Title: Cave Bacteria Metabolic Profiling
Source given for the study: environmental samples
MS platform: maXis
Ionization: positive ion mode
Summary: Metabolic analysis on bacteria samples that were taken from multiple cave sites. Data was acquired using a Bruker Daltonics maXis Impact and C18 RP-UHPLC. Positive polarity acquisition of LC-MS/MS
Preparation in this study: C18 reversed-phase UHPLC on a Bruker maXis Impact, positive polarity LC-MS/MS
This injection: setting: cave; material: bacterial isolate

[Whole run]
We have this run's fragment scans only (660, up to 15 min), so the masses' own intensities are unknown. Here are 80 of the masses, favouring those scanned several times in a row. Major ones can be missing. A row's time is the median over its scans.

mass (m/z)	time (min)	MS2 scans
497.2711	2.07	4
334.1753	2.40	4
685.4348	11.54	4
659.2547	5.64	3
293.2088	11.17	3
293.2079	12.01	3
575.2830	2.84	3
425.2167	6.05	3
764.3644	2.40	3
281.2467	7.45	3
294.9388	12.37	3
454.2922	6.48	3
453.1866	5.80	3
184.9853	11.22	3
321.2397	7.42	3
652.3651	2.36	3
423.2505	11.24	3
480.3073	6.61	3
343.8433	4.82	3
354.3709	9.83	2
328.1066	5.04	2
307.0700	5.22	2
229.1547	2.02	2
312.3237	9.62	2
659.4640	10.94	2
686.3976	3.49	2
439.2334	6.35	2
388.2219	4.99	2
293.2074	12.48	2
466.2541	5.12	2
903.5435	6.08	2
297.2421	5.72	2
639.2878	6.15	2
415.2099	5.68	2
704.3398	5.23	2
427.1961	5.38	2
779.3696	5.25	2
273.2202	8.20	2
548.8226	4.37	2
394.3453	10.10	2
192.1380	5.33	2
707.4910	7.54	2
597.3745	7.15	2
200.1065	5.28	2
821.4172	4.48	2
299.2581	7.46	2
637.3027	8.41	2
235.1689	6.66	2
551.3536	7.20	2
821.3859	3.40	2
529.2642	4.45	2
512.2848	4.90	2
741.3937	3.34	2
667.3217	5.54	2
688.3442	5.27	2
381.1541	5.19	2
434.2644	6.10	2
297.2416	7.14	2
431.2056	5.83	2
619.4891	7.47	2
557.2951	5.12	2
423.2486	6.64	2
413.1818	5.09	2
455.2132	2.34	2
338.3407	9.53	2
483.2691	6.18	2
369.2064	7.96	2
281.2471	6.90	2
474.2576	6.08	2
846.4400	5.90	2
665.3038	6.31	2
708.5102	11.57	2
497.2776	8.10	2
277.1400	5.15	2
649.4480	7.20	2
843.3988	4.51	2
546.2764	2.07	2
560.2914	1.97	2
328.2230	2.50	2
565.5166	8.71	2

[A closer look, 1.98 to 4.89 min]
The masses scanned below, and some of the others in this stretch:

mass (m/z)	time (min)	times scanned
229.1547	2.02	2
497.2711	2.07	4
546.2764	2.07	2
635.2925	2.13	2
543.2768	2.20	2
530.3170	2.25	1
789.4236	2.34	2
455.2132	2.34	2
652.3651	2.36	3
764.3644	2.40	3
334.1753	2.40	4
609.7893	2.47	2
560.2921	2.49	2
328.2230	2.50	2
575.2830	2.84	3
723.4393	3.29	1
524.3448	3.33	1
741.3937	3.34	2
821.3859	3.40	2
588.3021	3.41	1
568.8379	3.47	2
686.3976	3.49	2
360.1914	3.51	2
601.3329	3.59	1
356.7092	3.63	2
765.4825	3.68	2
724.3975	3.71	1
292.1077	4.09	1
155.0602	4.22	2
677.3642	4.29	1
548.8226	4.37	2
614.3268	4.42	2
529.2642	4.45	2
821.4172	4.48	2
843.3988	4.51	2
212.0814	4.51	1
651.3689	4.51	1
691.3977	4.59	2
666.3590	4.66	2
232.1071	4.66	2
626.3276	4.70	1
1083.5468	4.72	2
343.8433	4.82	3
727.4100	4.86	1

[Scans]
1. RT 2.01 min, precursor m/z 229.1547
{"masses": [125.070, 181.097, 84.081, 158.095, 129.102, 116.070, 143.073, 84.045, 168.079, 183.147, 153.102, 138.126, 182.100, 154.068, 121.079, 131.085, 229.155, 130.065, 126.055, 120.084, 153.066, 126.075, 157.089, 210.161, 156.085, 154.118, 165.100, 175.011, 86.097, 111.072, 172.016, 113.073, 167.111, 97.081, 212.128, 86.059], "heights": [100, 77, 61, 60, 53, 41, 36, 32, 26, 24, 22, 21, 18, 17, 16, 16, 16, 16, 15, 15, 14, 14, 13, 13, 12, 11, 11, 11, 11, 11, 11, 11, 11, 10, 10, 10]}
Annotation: Assigned product ions: 181.097 C9H13N2O2+, 125.070 C6H9N2O+, 84.081 C5H10N+. Ion formula probably C11H21N2O3+. Estimated probability 0.59.

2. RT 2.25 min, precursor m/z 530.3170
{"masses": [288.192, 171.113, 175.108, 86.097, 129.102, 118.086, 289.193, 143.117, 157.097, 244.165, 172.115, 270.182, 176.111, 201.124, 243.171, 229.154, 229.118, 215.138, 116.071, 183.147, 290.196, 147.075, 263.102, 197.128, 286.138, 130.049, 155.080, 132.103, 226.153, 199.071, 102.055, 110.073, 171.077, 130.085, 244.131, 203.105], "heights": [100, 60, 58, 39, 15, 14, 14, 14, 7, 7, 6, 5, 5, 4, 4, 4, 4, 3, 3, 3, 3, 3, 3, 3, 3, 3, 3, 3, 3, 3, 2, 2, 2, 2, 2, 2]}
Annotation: Assigned ions: 288.192 C13H26N3O4+, 175.108 C7H15N2O3+, 171.113 C8H15N2O2+, 86.097 C5H12N+. Ion C24H44N5O8+, likely [M+H]+ of C24H43N5O8; structure open. Estimated probability 0.97.

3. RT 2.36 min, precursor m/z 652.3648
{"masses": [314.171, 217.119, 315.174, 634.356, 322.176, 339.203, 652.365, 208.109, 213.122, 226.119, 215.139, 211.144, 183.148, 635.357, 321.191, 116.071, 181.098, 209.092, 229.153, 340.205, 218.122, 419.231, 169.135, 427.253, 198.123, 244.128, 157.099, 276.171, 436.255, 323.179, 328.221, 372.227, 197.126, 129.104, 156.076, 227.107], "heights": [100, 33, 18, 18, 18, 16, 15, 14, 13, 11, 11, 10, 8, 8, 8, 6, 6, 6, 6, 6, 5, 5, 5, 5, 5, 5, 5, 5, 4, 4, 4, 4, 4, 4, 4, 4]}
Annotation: Peaks explained: 634.356 C30H48N7O8+, 226.119 C10H16N3O3+, 213.122 C10H17N2O3+, 208.109 C10H14N3O2+. Ion C30H50N7O9+, likely [M+H]+ of C30H49N7O9; structure open. Estimated probability 0.93.
Ranked candidates for C30H49N7O9 [M+H]+: CC(C)CC(NC(=O)C1CCCN1C(=O)C(N)CCC(N)=O)C(=O)N1CCCC1C(=O)N1CCCC1C(=O)NC(C(=O)O)C(C)O (in silico) 16%; other 84%

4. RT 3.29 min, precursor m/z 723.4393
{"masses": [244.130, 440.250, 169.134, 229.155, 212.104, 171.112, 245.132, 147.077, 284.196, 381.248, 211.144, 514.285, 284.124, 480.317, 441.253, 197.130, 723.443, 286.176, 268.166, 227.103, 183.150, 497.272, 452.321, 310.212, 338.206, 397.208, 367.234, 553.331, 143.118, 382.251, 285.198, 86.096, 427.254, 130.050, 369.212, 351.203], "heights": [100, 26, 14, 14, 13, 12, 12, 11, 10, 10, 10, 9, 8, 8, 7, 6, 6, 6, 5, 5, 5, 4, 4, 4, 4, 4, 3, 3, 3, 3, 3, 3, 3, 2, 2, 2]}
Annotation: Assigned product ions: 212.104 C9H14N3O3+, 171.112 C8H15N2O2+, 169.134 C9H17N2O+, 147.077 C5H11N2O3+. Ion C34H59N8O9+, likely [M+H]+ of C34H58N8O9; structure open. Estimated probability 0.93.

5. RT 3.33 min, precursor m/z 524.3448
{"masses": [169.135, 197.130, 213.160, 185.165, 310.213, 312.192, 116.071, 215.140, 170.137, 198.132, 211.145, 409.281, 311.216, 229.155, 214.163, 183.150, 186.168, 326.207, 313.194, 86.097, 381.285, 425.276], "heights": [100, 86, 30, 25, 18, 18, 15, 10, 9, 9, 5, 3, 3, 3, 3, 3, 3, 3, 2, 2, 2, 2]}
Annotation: Fragment formulas: 213.160 C11H21N2O2+, 197.130 C10H17N2O2+, 169.135 C9H17N2O+. Ion C26H46N5O6+, likely [M+H]+ of C26H45N5O6; structure open. Estimated probability 1.00.
Ranked candidates for C26H45N5O6 [M+H]+: CC(C)CC(NC(=O)C(N)C(C)C)C(=O)N1CCCC1C(=O)NC(C(=O)N1CCCC1C(=O)O)C(C)C 45%; CCC(C)C(NC(=O)C(N)C(C)C)C(=O)N1CCCC1C(=O)NC(C(=O)N1CCCC1C(=O)O)C(C)C (in silico) 5%; other 50%

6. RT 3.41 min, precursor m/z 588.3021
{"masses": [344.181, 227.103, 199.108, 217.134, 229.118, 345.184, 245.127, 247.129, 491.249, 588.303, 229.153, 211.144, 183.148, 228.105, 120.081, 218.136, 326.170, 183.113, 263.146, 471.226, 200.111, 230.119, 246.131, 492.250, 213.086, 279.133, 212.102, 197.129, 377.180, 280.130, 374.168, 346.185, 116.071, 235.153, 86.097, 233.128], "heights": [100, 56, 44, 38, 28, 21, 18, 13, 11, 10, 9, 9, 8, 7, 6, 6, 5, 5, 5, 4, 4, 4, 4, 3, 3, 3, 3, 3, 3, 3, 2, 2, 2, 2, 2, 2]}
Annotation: Ion C29H42N5O8+, likely [M+H]+ of C29H41N5O8; structure open. Estimated probability 0.99. Class: Polypeptides.
Ranked candidates for C29H41N5O8 [M+H]+: CC(C)C(NC(=O)C(CCC(=O)O)NC(=O)C1CCCN1C(=O)C(Cc1ccccc1)NC(=O)C1CCCN1)C(=O)O (in silico) 18%; CC(C)C(NC(=O)C(CCC(=O)O)NC(=O)C1CCCN1C(=O)C1CCCN1C(=O)C(N)Cc1ccccc1)C(=O)O (in silico) 3%; other 79%

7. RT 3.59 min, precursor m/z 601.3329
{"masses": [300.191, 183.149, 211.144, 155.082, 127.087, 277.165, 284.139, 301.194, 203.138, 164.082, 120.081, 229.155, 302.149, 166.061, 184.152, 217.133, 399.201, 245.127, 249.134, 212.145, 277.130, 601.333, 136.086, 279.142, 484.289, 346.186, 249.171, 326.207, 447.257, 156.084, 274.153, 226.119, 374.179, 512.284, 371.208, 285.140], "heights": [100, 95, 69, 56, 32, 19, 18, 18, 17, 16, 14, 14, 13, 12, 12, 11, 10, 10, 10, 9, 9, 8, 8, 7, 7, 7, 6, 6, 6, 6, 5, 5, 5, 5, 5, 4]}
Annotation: Fragments: 211.144 C11H19N2O2+, 183.149 C10H19N2O+, 155.082 C7H11N2O2+, 127.087 C6H11N2O+. Ion C30H45N6O7+, likely [M+H]+ of C30H44N6O7; structure open. Estimated probability 0.95. Class: Polypeptides.
Ranked candidates for C30H44N6O7 [M+H]+: CC(C)CC(NC(=O)C1CCCN1C(=O)C(Cc1ccccc1)NC(=O)C1CCCN1C(=O)CN)C(=O)NC(C)C(=O)O (in silico) 8%; CCC(C)C(NC(=O)C1CCCN1C(=O)C(Cc1ccccc1)NC(=O)C1CCCN1C(=O)CN)C(=O)NC(C)C(=O)O (in silico) 4%; other 88%

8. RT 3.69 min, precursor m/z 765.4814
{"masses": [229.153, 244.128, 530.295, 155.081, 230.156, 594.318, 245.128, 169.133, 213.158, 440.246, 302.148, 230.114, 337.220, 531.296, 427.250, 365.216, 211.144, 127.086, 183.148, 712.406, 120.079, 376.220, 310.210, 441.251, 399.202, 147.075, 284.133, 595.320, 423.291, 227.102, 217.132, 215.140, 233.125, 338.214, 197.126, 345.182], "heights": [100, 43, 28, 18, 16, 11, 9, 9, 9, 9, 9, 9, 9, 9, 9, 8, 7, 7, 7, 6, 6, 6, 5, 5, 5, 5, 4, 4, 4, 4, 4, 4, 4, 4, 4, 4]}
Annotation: Assigned product ions: 169.133 C9H17N2O+, 127.086 C6H11N2O+, 120.079 C8H10N+. Ion C37H65N8O9+, likely [M+H]+ of C37H64N8O9; structure open. Estimated probability 0.91.

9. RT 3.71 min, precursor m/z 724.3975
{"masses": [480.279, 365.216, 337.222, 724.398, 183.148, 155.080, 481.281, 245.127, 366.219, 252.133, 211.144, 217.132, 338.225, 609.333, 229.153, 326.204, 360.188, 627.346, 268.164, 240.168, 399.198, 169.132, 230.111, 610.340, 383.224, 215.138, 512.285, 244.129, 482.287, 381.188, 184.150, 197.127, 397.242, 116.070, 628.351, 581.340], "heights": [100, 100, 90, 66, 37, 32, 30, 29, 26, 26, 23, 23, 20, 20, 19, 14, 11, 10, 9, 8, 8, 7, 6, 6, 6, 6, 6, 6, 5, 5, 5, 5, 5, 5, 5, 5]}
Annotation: Fragment formulas: 229.153 C11H21N2O3+, 215.138 C10H19N2O3+, 211.144 C11H19N2O2+, 183.148 C10H19N2O+, 155.080 C7H11N2O2+, 116.070 C5H10NO2+. Ion C37H54N7O8+, likely [M+H]+ of C37H53N7O8; structure open. Estimated probability 0.98.
Ranked candidates for C37H53N7O8 [M+H]+: CCC(C)C(NC(=O)C1CCCN1C(=O)CNC(=O)C1CCCN1C(=O)C(Cc1ccccc1)NC(=O)C1CCCN1)C(=O)N1CCCC1C(=O)O (in silico) 15%; CC(C)CC(NC(=O)C1CCCN1C(=O)CNC(=O)C1CCCN1C(=O)C(Cc1ccccc1)NC(=O)C1CCCN1)C(=O)N1CCCC1C(=O)O (in silico) 3%; other 82%

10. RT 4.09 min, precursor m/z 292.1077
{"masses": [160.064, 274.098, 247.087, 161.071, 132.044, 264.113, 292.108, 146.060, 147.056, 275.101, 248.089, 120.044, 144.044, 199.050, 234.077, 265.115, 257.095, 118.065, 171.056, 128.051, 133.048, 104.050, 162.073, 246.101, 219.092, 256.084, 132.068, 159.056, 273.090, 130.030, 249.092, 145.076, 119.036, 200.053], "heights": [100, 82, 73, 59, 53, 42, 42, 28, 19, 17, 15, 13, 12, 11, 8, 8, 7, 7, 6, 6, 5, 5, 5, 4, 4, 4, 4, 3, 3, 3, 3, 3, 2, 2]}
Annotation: Peaks explained: 274.098 C17H12N3O+, 247.087 C16H11N2O+, 161.071 C9H9N2O+. Ion C17H14N3O2+, likely [M+H]+ of C17H13N3O2; structure open. Estimated probability 0.99.

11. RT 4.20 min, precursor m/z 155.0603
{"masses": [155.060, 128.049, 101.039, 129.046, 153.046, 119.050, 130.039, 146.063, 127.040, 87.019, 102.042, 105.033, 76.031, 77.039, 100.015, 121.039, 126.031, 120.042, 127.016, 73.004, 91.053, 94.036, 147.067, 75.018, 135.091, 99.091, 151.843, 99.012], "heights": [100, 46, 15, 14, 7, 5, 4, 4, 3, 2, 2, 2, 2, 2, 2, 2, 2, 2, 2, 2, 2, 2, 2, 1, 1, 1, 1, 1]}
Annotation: Fragments: 129.046 C8H5N2+, 128.049 C9H6N+, 101.039 C8H5+, 77.039 C6H5+. Ion C10H7N2+, likely [M+H]+ of C10H6N2; structure open. Estimated probability 0.94.

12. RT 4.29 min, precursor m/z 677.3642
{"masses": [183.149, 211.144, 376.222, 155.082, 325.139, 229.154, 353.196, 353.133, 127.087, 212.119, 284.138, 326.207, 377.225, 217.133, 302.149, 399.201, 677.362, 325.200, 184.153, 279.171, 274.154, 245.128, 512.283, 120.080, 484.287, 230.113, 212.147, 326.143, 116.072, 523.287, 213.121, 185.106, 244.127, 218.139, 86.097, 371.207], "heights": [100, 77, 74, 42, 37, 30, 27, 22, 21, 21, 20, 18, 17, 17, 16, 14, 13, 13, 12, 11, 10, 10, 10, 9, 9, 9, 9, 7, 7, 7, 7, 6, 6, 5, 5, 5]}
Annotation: Ion C36H49N6O7+, likely [M+H]+ of C36H48N6O7; structure open. Estimated probability 0.94.

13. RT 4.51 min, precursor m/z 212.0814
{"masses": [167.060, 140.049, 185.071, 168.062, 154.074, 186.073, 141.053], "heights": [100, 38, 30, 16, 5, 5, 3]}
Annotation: Peaks explained: 185.071 C11H9N2O+, 167.060 C11H7N2+, 140.049 C10H6N+. Ion C12H10N3O+, likely [M+H]+ of C12H9N3O; structure open. Estimated probability 0.99.
Ranked candidates for C12H9N3O [M+H]+: 9H-Pyrido[3,4-b]indole-1-carboxamide, NC(=O)c1nccc2c1[nH]c1ccccc12 32%; 9H-pyrido[3,4-b]indole-3-carboxamide, NC(=O)c1cc2c(cn1)[nH]c1ccccc12 11%; 1H-indeno[1,2-b]pyrazine-2-carboxamide, NC(=O)c1cnc2c3ccccc3cc-2[nH]1 5%; other 52%

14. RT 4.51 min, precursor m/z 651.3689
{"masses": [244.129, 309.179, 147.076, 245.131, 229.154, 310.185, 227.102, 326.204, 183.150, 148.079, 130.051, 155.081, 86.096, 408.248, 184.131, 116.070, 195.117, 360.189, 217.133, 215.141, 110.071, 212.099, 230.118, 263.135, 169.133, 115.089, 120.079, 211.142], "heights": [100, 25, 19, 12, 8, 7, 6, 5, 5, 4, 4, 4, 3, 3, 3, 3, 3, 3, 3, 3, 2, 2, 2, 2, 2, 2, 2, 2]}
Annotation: Fragment formulas: 244.129 C10H18N3O4+, 229.154 C11H21N2O3+, 183.150 C10H19N2O+, 147.076 C5H11N2O3+. Ion formula C31H51N6O9+; adduct and structure open. Estimated probability 0.95.

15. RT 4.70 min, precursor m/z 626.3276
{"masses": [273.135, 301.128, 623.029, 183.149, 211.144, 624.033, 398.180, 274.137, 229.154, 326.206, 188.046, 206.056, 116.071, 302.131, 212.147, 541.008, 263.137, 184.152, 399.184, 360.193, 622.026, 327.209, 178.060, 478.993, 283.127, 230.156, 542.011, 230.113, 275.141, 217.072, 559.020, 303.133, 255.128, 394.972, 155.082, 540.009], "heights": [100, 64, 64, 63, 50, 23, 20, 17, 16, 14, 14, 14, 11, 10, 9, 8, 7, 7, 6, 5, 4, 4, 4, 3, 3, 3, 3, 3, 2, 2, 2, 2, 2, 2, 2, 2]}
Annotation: Assigned ions: 229.154 C11H21N2O3+, 211.144 C11H19N2O2+, 188.046 C9H6N3O2+, 183.149 C10H19N2O+. Ion C31H44N7O7+, likely [M+H]+ of C31H43N7O7; structure open. Estimated probability 0.93.

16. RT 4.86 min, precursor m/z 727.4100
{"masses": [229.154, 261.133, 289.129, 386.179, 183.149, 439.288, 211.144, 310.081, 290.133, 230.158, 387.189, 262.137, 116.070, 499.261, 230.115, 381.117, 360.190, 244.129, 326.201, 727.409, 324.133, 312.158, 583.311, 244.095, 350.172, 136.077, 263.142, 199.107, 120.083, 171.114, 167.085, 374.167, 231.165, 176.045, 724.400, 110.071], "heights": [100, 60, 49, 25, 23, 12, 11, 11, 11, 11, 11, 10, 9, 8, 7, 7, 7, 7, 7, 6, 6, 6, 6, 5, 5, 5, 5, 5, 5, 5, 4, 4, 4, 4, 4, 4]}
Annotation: Fragments with one fitting formula: 116.070 C5H10NO2+. No formula scored well. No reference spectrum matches.

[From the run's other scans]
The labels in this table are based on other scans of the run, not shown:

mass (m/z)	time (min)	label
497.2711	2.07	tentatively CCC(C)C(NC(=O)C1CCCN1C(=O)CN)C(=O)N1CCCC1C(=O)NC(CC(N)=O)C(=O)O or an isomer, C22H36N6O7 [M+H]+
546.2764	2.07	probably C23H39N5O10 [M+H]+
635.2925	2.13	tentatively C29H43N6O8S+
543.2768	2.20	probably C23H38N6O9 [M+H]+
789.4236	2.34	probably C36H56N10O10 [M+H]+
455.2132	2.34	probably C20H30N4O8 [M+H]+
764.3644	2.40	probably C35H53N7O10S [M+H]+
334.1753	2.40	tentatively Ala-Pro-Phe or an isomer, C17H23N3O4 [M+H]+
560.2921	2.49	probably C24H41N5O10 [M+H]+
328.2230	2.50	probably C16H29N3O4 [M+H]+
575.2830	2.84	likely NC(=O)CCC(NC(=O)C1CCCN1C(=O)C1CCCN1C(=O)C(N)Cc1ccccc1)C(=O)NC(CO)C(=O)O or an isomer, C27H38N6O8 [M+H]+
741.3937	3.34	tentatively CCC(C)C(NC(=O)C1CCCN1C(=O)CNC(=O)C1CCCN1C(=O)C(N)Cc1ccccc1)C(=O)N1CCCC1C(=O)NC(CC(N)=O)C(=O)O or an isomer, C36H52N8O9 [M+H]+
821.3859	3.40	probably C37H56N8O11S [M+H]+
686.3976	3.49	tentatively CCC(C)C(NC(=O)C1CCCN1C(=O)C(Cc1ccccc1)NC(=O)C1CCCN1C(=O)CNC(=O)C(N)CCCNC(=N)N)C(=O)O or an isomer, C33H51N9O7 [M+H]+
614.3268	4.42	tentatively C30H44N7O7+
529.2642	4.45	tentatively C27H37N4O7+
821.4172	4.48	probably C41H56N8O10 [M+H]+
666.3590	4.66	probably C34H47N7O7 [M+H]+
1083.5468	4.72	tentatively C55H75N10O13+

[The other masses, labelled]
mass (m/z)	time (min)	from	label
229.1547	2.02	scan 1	tentatively C11H21N2O3+
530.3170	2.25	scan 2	probably C24H43N5O8 [M+H]+
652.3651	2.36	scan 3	probably C30H49N7O9 [M+H]+
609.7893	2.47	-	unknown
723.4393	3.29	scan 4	probably C34H58N8O9 [M+H]+
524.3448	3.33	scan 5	probably C26H45N5O6 [M+H]+
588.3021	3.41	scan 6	probably C29H41N5O8 [M+H]+
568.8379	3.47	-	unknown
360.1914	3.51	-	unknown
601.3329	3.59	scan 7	probably C30H44N6O7 [M+H]+
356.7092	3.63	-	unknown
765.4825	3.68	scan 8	probably C37H64N8O9 [M+H]+
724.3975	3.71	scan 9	probably C37H53N7O8 [M+H]+
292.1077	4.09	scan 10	probably C17H13N3O2 [M+H]+
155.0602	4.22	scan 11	probably C10H6N2 [M+H]+
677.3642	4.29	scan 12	probably C36H48N6O7 [M+H]+
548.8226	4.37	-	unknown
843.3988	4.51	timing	probably [M+Na]+ of the molecule that gives 821.4172 (C41H56N8O10)
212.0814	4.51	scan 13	probably C12H9N3O [M+H]+
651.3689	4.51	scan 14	C31H51N6O9+
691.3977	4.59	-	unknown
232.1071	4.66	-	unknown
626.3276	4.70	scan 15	probably C31H43N7O7 [M+H]+
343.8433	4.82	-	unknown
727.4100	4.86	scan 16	unknown

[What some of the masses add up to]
- At 4.48 min, 2 masses probably come from one molecule, C41H56N8O10: 821.4172 [M+H]+ and 843.3988 [M+Na]+.